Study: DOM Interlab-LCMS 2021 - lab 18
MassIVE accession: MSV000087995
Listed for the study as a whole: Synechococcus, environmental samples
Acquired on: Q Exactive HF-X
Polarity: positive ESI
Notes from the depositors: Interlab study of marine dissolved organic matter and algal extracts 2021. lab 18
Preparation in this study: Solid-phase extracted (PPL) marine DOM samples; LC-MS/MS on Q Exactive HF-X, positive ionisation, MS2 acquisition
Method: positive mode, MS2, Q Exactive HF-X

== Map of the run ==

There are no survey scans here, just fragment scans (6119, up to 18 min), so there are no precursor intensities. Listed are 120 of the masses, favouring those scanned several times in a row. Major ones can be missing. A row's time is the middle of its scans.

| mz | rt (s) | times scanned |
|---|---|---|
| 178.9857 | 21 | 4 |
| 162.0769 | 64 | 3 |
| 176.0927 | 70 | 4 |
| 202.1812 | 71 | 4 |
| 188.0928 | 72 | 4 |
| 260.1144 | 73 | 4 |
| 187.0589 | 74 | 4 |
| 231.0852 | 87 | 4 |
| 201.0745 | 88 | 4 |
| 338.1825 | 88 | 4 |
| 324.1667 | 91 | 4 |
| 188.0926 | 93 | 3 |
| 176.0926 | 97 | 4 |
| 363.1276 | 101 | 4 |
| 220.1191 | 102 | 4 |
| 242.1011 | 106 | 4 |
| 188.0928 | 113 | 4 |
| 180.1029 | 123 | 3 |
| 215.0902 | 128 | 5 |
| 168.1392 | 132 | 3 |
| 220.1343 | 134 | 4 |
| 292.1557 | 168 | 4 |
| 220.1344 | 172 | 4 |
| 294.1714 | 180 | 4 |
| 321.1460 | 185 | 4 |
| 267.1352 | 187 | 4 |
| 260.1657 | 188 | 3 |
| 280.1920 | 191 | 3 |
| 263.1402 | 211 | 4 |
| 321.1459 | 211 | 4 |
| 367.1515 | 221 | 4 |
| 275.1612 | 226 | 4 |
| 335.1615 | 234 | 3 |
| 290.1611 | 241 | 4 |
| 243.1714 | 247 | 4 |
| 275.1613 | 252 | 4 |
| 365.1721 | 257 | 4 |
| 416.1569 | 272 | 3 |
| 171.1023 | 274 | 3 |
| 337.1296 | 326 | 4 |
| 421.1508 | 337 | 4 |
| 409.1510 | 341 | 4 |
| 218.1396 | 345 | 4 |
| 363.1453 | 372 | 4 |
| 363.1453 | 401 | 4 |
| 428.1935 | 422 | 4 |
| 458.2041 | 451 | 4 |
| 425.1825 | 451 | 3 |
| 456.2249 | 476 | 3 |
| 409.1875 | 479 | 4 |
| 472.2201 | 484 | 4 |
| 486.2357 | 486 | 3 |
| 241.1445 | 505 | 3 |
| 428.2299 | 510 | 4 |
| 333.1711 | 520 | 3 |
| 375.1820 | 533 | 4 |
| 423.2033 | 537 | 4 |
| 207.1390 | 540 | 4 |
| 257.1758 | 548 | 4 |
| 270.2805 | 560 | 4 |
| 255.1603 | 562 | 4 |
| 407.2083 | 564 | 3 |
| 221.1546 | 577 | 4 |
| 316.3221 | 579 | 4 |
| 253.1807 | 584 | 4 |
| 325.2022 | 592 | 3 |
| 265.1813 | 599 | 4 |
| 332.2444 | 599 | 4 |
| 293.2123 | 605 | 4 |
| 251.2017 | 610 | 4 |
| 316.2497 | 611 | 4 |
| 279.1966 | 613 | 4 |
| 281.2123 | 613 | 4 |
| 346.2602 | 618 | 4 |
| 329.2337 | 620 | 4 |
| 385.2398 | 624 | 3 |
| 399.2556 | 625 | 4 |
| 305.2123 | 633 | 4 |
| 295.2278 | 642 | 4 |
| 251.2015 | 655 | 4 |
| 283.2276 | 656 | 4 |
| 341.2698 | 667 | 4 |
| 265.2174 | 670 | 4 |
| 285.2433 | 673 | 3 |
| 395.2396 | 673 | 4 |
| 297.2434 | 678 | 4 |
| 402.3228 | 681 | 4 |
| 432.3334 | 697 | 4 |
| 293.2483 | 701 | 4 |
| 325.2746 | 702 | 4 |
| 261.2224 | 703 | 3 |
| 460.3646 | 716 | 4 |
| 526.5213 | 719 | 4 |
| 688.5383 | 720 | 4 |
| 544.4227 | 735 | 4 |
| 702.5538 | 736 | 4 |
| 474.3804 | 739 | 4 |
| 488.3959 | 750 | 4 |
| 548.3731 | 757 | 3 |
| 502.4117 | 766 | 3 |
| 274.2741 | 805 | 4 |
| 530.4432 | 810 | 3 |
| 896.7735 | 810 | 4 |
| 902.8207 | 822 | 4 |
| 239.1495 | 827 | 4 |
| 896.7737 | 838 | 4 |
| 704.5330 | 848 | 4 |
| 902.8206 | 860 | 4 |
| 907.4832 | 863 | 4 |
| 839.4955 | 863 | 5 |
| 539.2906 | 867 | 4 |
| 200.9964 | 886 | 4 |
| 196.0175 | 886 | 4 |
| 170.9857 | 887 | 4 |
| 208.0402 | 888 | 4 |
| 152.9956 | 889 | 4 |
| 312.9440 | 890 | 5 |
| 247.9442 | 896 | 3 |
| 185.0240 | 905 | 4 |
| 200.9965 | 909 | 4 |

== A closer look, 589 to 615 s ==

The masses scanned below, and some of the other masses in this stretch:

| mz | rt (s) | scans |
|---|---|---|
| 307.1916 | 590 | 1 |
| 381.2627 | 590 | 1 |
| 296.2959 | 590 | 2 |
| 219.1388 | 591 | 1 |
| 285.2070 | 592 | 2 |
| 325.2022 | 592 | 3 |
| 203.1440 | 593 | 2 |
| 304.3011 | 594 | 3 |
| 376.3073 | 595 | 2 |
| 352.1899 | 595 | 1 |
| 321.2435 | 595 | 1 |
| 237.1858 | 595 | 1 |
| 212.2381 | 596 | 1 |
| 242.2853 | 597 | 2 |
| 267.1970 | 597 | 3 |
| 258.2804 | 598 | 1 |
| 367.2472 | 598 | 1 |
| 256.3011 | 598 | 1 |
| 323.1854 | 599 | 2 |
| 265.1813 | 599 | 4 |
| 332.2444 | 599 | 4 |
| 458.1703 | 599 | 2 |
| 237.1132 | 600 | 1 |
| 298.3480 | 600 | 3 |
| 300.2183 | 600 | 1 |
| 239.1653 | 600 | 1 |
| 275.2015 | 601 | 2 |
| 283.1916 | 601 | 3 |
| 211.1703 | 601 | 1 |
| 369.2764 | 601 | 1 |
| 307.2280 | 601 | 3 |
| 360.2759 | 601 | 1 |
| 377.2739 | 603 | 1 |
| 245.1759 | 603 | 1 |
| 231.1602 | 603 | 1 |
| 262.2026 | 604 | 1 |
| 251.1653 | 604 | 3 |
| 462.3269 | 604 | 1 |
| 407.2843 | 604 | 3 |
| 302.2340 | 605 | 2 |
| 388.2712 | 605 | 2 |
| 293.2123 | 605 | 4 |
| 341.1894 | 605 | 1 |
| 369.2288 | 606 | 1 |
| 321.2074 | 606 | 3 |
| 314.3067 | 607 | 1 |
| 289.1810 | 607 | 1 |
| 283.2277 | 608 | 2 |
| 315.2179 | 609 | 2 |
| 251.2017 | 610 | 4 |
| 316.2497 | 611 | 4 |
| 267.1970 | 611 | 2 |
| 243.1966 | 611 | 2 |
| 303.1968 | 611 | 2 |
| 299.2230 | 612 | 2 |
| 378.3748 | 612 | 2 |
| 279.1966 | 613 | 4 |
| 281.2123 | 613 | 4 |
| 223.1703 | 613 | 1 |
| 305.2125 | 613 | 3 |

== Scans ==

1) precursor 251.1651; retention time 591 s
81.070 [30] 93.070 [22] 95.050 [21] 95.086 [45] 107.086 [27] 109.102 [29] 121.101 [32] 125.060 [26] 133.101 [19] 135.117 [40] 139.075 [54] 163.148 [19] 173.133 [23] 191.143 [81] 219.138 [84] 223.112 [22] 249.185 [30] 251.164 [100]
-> The ion is C15H23O3+. A better scan would help confirm this. Estimated probability 0.97.
Peak formulas, by exact mass: 81.070 C6H9+; 93.070 C7H9+; 95.050 C6H7O+; 95.086 C7H11+; 107.086 C8H11+; 109.102 C8H13+; 121.101 C9H13+; 125.060 C7H9O2+; 133.101 C10H13+; 135.117 C10H15+; 139.075 C8H11O2+; 163.148 C12H19+ (C3H4O3 lost); 173.133 C13H17+ (C2H6O3 lost); 191.143 C13H19O+ (C2H4O2 lost); 219.138 C14H19O2+ (CH4O lost); 251.164 C15H23O3+ precursor

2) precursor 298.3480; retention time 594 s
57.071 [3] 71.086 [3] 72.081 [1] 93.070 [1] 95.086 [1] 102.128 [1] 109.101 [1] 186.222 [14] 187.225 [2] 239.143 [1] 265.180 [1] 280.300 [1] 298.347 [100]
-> The ion is C20H44N+. Estimated probability 1.00. Class: Organonitrogen compounds.
Peak formulas, by exact mass: 57.071 C4H9+; 71.086 C5H11+; 72.081 C4H10N+; 102.128 C6H16N+; 186.222 C12H28N+; 298.347 C20H44N+ precursor

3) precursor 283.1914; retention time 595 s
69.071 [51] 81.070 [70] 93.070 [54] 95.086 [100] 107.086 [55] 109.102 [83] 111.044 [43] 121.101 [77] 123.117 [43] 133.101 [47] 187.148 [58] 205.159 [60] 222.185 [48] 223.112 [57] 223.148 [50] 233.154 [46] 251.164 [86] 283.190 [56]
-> The ion is C16H27O4+. Estimated probability 1.00.
Peak formulas, by exact mass: 69.071 C5H9+; 81.070 C6H9+; 93.070 C7H9+; 95.086 C7H11+; 107.086 C8H11+; 109.102 C8H13+; 111.044 C6H7O2+; 121.101 C9H13+; 123.117 C9H15+; 133.101 C10H13+; 187.148 C14H19+; 205.159 C14H21O+ (C2H6O3 lost); 233.154 C15H21O2+; 251.164 C15H23O3+ (CH4O lost); 283.190 C16H27O4+ precursor

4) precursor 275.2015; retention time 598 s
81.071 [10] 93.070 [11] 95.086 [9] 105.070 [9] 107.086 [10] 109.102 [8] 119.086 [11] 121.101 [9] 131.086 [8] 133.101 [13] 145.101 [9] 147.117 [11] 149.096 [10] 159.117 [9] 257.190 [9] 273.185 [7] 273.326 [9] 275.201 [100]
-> The ion is C18H27O2+. Estimated probability 1.00. Class: Fatty Acyls.
Peak formulas, by exact mass: 81.071 C6H9+; 93.070 C7H9+; 95.086 C7H11+; 105.070 C8H9+; 107.086 C8H11+; 109.102 C8H13+; 119.086 C9H11+; 121.101 C9H13+; 131.086 C10H11+; 133.101 C10H13+; 145.101 C11H13+; 147.117 C11H15+; 149.096 C10H13O+; 159.117 C12H15+; 257.190 C18H25O+ (H2O lost); 275.201 C18H27O2+ precursor

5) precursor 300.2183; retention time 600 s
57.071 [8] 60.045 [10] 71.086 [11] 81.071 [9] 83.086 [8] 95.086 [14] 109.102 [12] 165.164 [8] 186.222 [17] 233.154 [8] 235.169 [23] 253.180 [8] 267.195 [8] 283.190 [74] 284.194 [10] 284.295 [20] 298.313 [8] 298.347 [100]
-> Ion C16H30NO4+, likely [M+NH4]+ of C16H26O4; structure open. Estimated probability 0.99.
Peak formulas, by exact mass: 57.071 C4H9+; 71.086 C5H11+; 81.071 C6H9+; 83.086 C6H11+; 95.086 C7H11+; 109.102 C8H13+; 165.164 C12H21+; 186.222 C12H28N+; 233.154 C15H21O2+; 235.169 C15H23O2+; 253.180 C15H25O3+ (CH5NO lost); 283.190 C16H27O4+ (NH3 lost)

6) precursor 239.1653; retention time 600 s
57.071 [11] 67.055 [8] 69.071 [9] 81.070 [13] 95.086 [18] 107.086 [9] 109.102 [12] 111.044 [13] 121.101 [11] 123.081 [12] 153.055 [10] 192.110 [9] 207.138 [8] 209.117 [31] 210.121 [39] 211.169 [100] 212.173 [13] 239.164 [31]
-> Ion C14H23O3+, likely [M+H]+ of C14H22O3; structure open. Estimated probability 0.95.
Peak formulas, by exact mass: 57.071 C4H9+; 67.055 C5H7+; 69.071 C5H9+; 81.070 C6H9+; 95.086 C7H11+; 107.086 C8H11+; 109.102 C8H13+; 111.044 C6H7O2+; 121.101 C9H13+; 123.081 C8H11O+; 153.055 C8H9O3+ (C6H14 lost); 207.138 C13H19O2+ (CH4O lost); 209.117 C12H17O3+ (C2H6 lost); 211.169 C13H23O2+ (CO lost); 239.164 C14H23O3+ precursor

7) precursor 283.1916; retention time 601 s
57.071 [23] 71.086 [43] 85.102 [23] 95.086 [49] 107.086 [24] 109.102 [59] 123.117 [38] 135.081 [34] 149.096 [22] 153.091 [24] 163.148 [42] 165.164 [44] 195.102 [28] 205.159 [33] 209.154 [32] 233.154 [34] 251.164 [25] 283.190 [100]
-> Elutes with scan 5, and together they fit one molecule, C16H26O4, as [M+NH4]+ there and [M+H]+ here. The ion is then C16H27O4+.
Peak formulas, by exact mass: 57.071 C4H9+; 71.086 C5H11+; 85.102 C6H13+; 95.086 C7H11+; 107.086 C8H11+; 109.102 C8H13+; 123.117 C9H15+; 135.081 C9H11O+; 149.096 C10H13O+; 153.091 C9H13O2+; 163.148 C12H19+; 165.164 C12H21+; 195.102 C11H15O3+ (C5H12O lost); 205.159 C14H21O+ (C2H6O3 lost); 209.154 C13H21O2+ (C3H6O2 lost); 233.154 C15H21O2+; 251.164 C15H23O3+ (CH4O lost); 283.190 C16H27O4+ precursor

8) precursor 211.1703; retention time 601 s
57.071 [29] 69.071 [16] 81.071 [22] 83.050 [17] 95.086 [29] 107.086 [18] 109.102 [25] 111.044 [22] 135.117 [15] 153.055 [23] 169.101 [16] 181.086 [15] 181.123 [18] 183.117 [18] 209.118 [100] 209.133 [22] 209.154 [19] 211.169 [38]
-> Ion C13H23O2+, likely [M+H]+ of C13H22O2; structure open. Estimated probability 0.96.
Peak formulas, by exact mass: 57.071 C4H9+; 69.071 C5H9+; 81.071 C6H9+; 83.050 C5H7O+; 95.086 C7H11+; 107.086 C8H11+; 109.102 C8H13+; 111.044 C6H7O2+; 135.117 C10H15+ (C3H8O2 lost); 181.123 C11H17O2+ (C2H6 lost); 211.169 C13H23O2+ precursor

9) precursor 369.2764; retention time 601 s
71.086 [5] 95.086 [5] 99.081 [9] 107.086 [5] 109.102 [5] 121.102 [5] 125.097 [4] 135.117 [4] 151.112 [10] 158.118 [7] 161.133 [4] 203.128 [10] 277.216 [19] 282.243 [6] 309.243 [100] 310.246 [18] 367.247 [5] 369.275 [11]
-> Ranked ion formulas (unconfirmed): C20H37N2O4+, score 0.59. Top candidate: [M+H]+ of C20H36N2O4. If C20H37N2O4+: fragment formulas: 309.243 C19H33O3+, 282.243 C17H32NO2+, 277.216 C18H29O2+, 203.128 C10H19O4+, 161.133 C12H17+, 158.118 C8H16NO2+, 151.112 C10H15O+, 135.117 C10H15+, 125.097 C8H13O+, 121.102 C9H13+, 109.102 C8H13+, 107.086 C8H11+, 99.081 C6H11O+, 95.086 C7H11+, 71.086 C5H11+.

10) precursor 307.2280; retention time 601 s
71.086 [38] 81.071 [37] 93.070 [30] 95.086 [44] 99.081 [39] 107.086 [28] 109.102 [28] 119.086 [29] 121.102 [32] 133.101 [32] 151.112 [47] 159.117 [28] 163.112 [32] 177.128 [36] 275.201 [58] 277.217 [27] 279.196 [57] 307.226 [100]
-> The ion is C19H31O3+. Estimated probability 1.00.
Peak formulas, by exact mass: 71.086 C5H11+; 81.071 C6H9+; 93.070 C7H9+; 95.086 C7H11+; 99.081 C6H11O+; 107.086 C8H11+; 109.102 C8H13+; 119.086 C9H11+; 121.102 C9H13+; 133.101 C10H13+; 151.112 C10H15O+; 159.117 C12H15+; 163.112 C11H15O+; 177.128 C12H17O+; 275.201 C18H27O2+ (CH4O lost); 277.217 C18H29O2+ (CH2O lost); 279.196 C17H27O3+ (C2H4 lost); 307.226 C19H31O3+ precursor

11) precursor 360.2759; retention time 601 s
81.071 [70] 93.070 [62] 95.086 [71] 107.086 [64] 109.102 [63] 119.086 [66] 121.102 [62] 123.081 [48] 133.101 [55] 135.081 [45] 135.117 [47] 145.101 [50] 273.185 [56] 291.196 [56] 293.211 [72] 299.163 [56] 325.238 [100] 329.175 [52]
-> Tentative composition C19H38NO5+. Estimated probability 0.58.
Peak formulas, by exact mass: 81.071 C6H9+; 93.070 C7H9+; 95.086 C7H11+; 107.086 C8H11+; 109.102 C8H13+; 119.086 C9H11+; 121.102 C9H13+; 123.081 C8H11O+; 133.101 C10H13+; 135.081 C9H11O+; 135.117 C10H15+; 145.101 C11H13+; 293.211 C18H29O3+; 325.238 C19H33O4+ (H2O + NH3 lost)

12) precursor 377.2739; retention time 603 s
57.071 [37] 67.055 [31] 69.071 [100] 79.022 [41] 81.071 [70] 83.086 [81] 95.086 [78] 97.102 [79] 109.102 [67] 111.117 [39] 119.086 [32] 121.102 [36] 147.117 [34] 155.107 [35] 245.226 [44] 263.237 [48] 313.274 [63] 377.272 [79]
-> Ranked ion formulas (unconfirmed): C20H41O4S+, score 0.82. Top candidate: [M+H]+ of C20H40O4S. If C20H41O4S+: fragment formulas: 313.274 C19H37O3+, 263.237 C18H31O+, 245.226 C18H29+, 155.107 C9H15O2+, 147.117 C11H15+, 121.102 C9H13+, 119.086 C9H11+, 111.117 C8H15+, 109.102 C8H13+, 97.102 C7H13+, 95.086 C7H11+, 83.086 C6H11+, 81.071 C6H9+, 79.022 C2H7OS+, 69.071 C5H9+, 67.055 C5H7+, 57.071 C4H9+.

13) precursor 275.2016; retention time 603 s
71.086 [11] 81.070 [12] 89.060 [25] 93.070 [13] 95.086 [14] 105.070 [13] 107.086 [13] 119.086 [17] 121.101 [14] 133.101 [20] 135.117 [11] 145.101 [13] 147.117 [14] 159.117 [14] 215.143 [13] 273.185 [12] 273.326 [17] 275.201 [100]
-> The ion is C18H27O2+. Estimated probability 1.00.
Peak formulas, by exact mass: 71.086 C5H11+; 81.070 C6H9+; 93.070 C7H9+; 95.086 C7H11+; 105.070 C8H9+; 107.086 C8H11+; 119.086 C9H11+; 121.101 C9H13+; 133.101 C10H13+; 135.117 C10H15+; 145.101 C11H13+; 147.117 C11H15+; 159.117 C12H15+; 215.143 C15H19O+ (C3H8O lost); 275.201 C18H27O2+ precursor

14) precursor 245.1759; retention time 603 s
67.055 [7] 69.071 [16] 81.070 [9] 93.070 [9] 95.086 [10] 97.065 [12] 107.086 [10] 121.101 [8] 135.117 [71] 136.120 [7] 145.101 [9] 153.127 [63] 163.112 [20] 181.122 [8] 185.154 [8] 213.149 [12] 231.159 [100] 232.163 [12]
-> Ion C13H25O4+, likely [M+H]+ of C13H24O4; structure open. Estimated probability 0.99. Class: Fatty Acyls.
Peak formulas, by exact mass: 67.055 C5H7+; 69.071 C5H9+; 81.070 C6H9+; 93.070 C7H9+; 95.086 C7H11+; 97.065 C6H9O+; 107.086 C8H11+; 121.101 C9H13+; 135.117 C10H15+; 145.101 C11H13+; 153.127 C10H17O+ (C3H8O3 lost); 163.112 C11H15O+; 181.122 C11H17O2+; 185.154 C11H21O2+ (C2H4O2 lost); 213.149 C12H21O3+ (CH4O lost); 231.159 C12H23O4+ (CH2 lost)
Structure candidates for C13H24O4 [M+H]+, most likely first: Dimethyl undecanedioate, COC(=O)CCCCCCCCCC(=O)OC (0.14); 12-methoxy-12-oxododecanoic acid, COC(=O)CCCCCCCCCCC(=O)O (0.04); other (0.82)

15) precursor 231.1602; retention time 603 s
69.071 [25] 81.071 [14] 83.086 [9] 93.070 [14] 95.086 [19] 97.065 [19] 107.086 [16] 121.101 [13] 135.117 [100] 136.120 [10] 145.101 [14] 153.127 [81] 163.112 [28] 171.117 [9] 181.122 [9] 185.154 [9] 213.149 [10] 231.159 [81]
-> The ion is C12H23O4+. Estimated probability 1.00.
Peak formulas, by exact mass: 69.071 C5H9+; 81.071 C6H9+; 83.086 C6H11+; 93.070 C7H9+; 95.086 C7H11+; 97.065 C6H9O+; 107.086 C8H11+; 121.101 C9H13+; 135.117 C10H15+; 145.101 C11H13+; 153.127 C10H17O+ (C2H6O3 lost); 163.112 C11H15O+; 181.122 C11H17O2+; 185.154 C11H21O2+ (CH2O2 lost); 213.149 C12H21O3+ (H2O lost); 231.159 C12H23O4+ precursor

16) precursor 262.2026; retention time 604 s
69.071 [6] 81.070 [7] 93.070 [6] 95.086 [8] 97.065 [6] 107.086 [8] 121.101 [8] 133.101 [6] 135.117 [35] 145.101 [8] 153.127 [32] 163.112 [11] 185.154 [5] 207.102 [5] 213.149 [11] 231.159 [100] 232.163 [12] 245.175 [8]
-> Comes out with scan 14, and together they fit one molecule, C13H24O4, as [M+H]+ there and [M+NH4]+ here. That would make the ion C13H28NO4+.
Peak formulas, by exact mass: 69.071 C5H9+; 81.070 C6H9+; 93.070 C7H9+; 95.086 C7H11+; 97.065 C6H9O+; 107.086 C8H11+; 121.101 C9H13+; 133.101 C10H13+; 135.117 C10H15+; 145.101 C11H13+; 153.127 C10H17O+; 163.112 C11H15O+; 185.154 C11H21O2+ (C2H7NO2 lost); 213.149 C12H21O3+; 231.159 C12H23O4+ (CH5N lost); 245.175 C13H25O4+ (NH3 lost)
Structure candidates for C13H24O4 [M+NH4]+, most likely first: Dimethyl undecanedioate, COC(=O)CCCCCCCCCC(=O)OC (0.52); Brassylic acid, O=C(O)CCCCCCCCCCCC(=O)O (0.03); 12-methoxy-12-oxododecanoic acid, COC(=O)CCCCCCCCCCC(=O)O (0.03); other (0.42)

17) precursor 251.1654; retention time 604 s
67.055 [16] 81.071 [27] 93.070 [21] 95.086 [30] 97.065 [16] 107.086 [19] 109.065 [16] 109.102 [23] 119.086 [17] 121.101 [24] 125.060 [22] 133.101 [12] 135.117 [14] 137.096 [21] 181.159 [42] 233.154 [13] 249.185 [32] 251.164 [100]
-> The ion is C15H23O3+. Estimated probability 1.00.
Peak formulas, by exact mass: 67.055 C5H7+; 81.071 C6H9+; 93.070 C7H9+; 95.086 C7H11+; 97.065 C6H9O+; 107.086 C8H11+; 109.065 C7H9O+; 109.102 C8H13+; 119.086 C9H11+; 121.101 C9H13+; 125.060 C7H9O2+; 133.101 C10H13+; 135.117 C10H15+; 137.096 C9H13O+; 181.159 C12H21O+ (C3H2O2 lost); 233.154 C15H21O2+ (H2O lost); 251.164 C15H23O3+ precursor

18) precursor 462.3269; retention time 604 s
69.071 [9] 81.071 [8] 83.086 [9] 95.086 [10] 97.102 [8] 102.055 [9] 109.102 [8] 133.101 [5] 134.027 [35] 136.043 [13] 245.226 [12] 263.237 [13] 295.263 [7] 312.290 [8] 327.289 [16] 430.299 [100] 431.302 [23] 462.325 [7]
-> Ion C24H48NO5S+, likely [M+H]+ of C24H47NO5S; structure open. Estimated probability 0.98. Class: Carboxylic acids and derivatives.
Peak formulas, by exact mass: 69.071 C5H9+; 81.071 C6H9+; 83.086 C6H11+; 95.086 C7H11+; 97.102 C7H13+; 102.055 C4H8NO2+; 109.102 C8H13+; 133.101 C10H13+; 134.027 C4H8NO2S+; 136.043 C4H10NO2S+; 245.226 C18H29+; 263.237 C18H31O+; 295.263 C19H35O2+; 312.290 C19H38NO2+; 327.289 C20H39O3+; 430.299 C23H44NO4S+ (CH4O lost); 462.325 C24H48NO5S+ precursor

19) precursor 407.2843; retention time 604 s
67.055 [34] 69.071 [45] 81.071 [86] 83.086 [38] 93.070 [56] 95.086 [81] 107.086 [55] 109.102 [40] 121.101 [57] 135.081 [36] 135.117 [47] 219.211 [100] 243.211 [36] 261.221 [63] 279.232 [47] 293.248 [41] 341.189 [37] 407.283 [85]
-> Ranked ion formulas (unconfirmed): C21H43O5S+, score 0.28. By mass alone: 135.117 C10H15+, 121.101 C9H13+, 109.102 C8H13+, 107.086 C8H11+, 95.086 C7H11+, 93.070 C7H9+, 83.086 C6H11+, 81.071 C6H9+, 69.071 C5H9+, 67.055 C5H7+.

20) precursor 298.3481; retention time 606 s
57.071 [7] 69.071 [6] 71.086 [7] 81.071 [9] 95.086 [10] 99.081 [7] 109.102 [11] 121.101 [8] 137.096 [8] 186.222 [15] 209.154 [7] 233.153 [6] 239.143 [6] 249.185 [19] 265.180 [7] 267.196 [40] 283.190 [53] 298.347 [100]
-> Tentative composition C20H44N+.

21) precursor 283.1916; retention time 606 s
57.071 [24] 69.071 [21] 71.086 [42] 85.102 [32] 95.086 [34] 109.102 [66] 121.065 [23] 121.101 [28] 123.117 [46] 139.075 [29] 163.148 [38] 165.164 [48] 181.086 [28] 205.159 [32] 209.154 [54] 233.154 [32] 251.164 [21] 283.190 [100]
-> Elutes with scan 5, and the two masses fit one molecule, C16H26O4, as [M+NH4]+ there and [M+H]+ here. That would make the ion C16H27O4+.
Peak formulas, by exact mass: 57.071 C4H9+; 69.071 C5H9+; 71.086 C5H11+; 85.102 C6H13+; 95.086 C7H11+; 109.102 C8H13+; 121.065 C8H9O+; 121.101 C9H13+; 123.117 C9H15+; 139.075 C8H11O2+; 163.148 C12H19+; 165.164 C12H21+; 181.086 C10H13O3+; 205.159 C14H21O+ (C2H6O3 lost); 209.154 C13H21O2+ (C3H6O2 lost); 233.154 C15H21O2+; 251.164 C15H23O3+ (CH4O lost); 283.190 C16H27O4+ precursor

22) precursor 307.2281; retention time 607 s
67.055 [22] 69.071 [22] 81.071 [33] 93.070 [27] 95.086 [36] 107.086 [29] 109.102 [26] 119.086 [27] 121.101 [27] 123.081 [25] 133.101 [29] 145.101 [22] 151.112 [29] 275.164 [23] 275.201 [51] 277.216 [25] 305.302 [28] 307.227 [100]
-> The ion is C19H31O3+. Estimated probability 1.00.
Peak formulas, by exact mass: 67.055 C5H7+; 69.071 C5H9+; 81.071 C6H9+; 93.070 C7H9+; 95.086 C7H11+; 107.086 C8H11+; 109.102 C8H13+; 119.086 C9H11+; 121.101 C9H13+; 123.081 C8H11O+; 133.101 C10H13+; 145.101 C11H13+; 151.112 C10H15O+; 275.201 C18H27O2+ (CH4O lost); 277.216 C18H29O2+ (CH2O lost); 307.227 C19H31O3+ precursor

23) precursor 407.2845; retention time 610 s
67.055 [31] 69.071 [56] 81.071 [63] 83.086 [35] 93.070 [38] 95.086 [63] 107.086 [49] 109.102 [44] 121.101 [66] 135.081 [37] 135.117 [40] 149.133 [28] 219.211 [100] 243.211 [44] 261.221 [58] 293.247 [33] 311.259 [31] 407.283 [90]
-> Ranked ion formulas (unconfirmed): C21H43O5S+, score 0.45. By mass alone: 149.133 C11H17+, 135.117 C10H15+, 121.101 C9H13+, 109.102 C8H13+, 107.086 C8H11+, 95.086 C7H11+, 93.070 C7H9+, 83.086 C6H11+, 81.071 C6H9+, 69.071 C5H9+, 67.055 C5H7+.

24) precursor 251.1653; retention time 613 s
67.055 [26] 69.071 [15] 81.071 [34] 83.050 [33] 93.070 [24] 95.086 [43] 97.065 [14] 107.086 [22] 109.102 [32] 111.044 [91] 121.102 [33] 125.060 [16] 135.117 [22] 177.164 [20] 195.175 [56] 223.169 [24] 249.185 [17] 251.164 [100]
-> The ion is C15H23O3+. Estimated probability 1.00.
Peak formulas, by exact mass: 67.055 C5H7+; 69.071 C5H9+; 81.071 C6H9+; 83.050 C5H7O+; 93.070 C7H9+; 95.086 C7H11+; 97.065 C6H9O+; 107.086 C8H11+; 109.102 C8H13+; 111.044 C6H7O2+; 121.102 C9H13+; 125.060 C7H9O2+; 135.117 C10H15+; 177.164 C13H21+ (C2H2O3 lost); 195.175 C13H23O+ (C2O2 lost); 223.169 C14H23O2+ (CO lost); 251.164 C15H23O3+ precursor

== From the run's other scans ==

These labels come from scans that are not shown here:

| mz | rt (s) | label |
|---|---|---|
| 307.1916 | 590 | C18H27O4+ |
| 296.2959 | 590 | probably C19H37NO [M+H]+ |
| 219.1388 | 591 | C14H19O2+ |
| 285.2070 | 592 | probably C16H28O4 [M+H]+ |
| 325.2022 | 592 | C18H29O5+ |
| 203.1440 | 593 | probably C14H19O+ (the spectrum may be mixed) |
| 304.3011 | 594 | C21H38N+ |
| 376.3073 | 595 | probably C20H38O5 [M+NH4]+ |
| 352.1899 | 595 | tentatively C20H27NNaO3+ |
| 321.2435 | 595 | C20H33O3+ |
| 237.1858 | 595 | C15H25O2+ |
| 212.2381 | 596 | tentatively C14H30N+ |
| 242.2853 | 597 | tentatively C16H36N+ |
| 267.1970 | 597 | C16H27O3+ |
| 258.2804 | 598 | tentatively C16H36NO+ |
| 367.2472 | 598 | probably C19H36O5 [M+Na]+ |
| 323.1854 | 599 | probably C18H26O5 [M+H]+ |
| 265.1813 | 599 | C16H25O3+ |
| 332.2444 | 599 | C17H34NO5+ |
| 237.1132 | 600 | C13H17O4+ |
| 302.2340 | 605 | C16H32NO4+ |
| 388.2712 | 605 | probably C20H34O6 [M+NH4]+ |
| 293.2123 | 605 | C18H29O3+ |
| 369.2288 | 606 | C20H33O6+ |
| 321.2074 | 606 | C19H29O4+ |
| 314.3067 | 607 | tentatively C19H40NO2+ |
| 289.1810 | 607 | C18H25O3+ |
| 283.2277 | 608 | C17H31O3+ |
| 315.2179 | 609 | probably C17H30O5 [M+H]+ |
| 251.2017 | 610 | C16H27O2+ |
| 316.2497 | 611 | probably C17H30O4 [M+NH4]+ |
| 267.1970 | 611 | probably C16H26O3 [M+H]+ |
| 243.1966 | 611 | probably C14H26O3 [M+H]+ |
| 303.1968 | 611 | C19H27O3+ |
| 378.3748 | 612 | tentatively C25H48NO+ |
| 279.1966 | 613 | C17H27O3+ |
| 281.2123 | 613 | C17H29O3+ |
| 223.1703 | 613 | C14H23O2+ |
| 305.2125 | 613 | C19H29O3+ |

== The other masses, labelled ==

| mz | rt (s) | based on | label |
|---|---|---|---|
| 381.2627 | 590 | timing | probably [M+Na]+ of the molecule that gives 376.3073 (C20H38O5) |
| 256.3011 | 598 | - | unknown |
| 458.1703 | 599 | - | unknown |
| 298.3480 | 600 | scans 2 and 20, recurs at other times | C20H44N+ (perhaps background, or a peak's tail) |
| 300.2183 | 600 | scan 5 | probably C16H26O4 [M+NH4]+ |
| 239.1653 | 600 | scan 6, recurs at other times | probably C14H22O3 [M+H]+ (perhaps background, or a peak's tail) |
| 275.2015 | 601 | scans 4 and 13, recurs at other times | C18H27O2+ (perhaps background, or a peak's tail) |
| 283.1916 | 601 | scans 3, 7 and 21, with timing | probably [M+H]+ of the molecule that gives 300.2183 (C16H26O4) |
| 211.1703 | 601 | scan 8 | probably C13H22O2 [M+H]+ |
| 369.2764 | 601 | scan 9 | unknown |
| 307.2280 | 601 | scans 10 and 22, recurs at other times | C19H31O3+ (perhaps background, or a peak's tail) |
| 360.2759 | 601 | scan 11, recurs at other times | tentatively C19H38NO5+ (perhaps background, or a peak's tail) |
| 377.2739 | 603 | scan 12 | unknown |
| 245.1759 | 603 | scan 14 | probably C13H24O4 [M+H]+ |
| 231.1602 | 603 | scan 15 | C12H23O4+ |
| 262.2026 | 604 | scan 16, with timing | probably [M+NH4]+ of the molecule that gives 245.1759 (C13H24O4) |
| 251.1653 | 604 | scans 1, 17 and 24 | probably C15H23O3+ |
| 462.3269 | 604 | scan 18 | probably C24H47NO5S [M+H]+ |
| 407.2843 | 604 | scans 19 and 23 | unknown |
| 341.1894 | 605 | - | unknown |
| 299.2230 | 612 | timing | probably [M+H]+ of the molecule that gives 316.2497 (C17H30O4) |

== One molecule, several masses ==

- At 595 s, 2 masses probably come from one molecule, C20H38O5: 376.3073 [M+NH4]+ and 381.2627 [M+Na]+.
- At 600 s, 2 masses probably come from one molecule, C16H26O4: 300.2183 [M+NH4]+ and 283.1916 [M+H]+.
- At 603 s, 2 masses probably come from one molecule, C13H24O4: 245.1759 [M+H]+ and 262.2026 [M+NH4]+.
- At 611 s, 2 masses probably come from one molecule, C17H30O4: 316.2497 [M+NH4]+ and 299.2230 [M+H]+.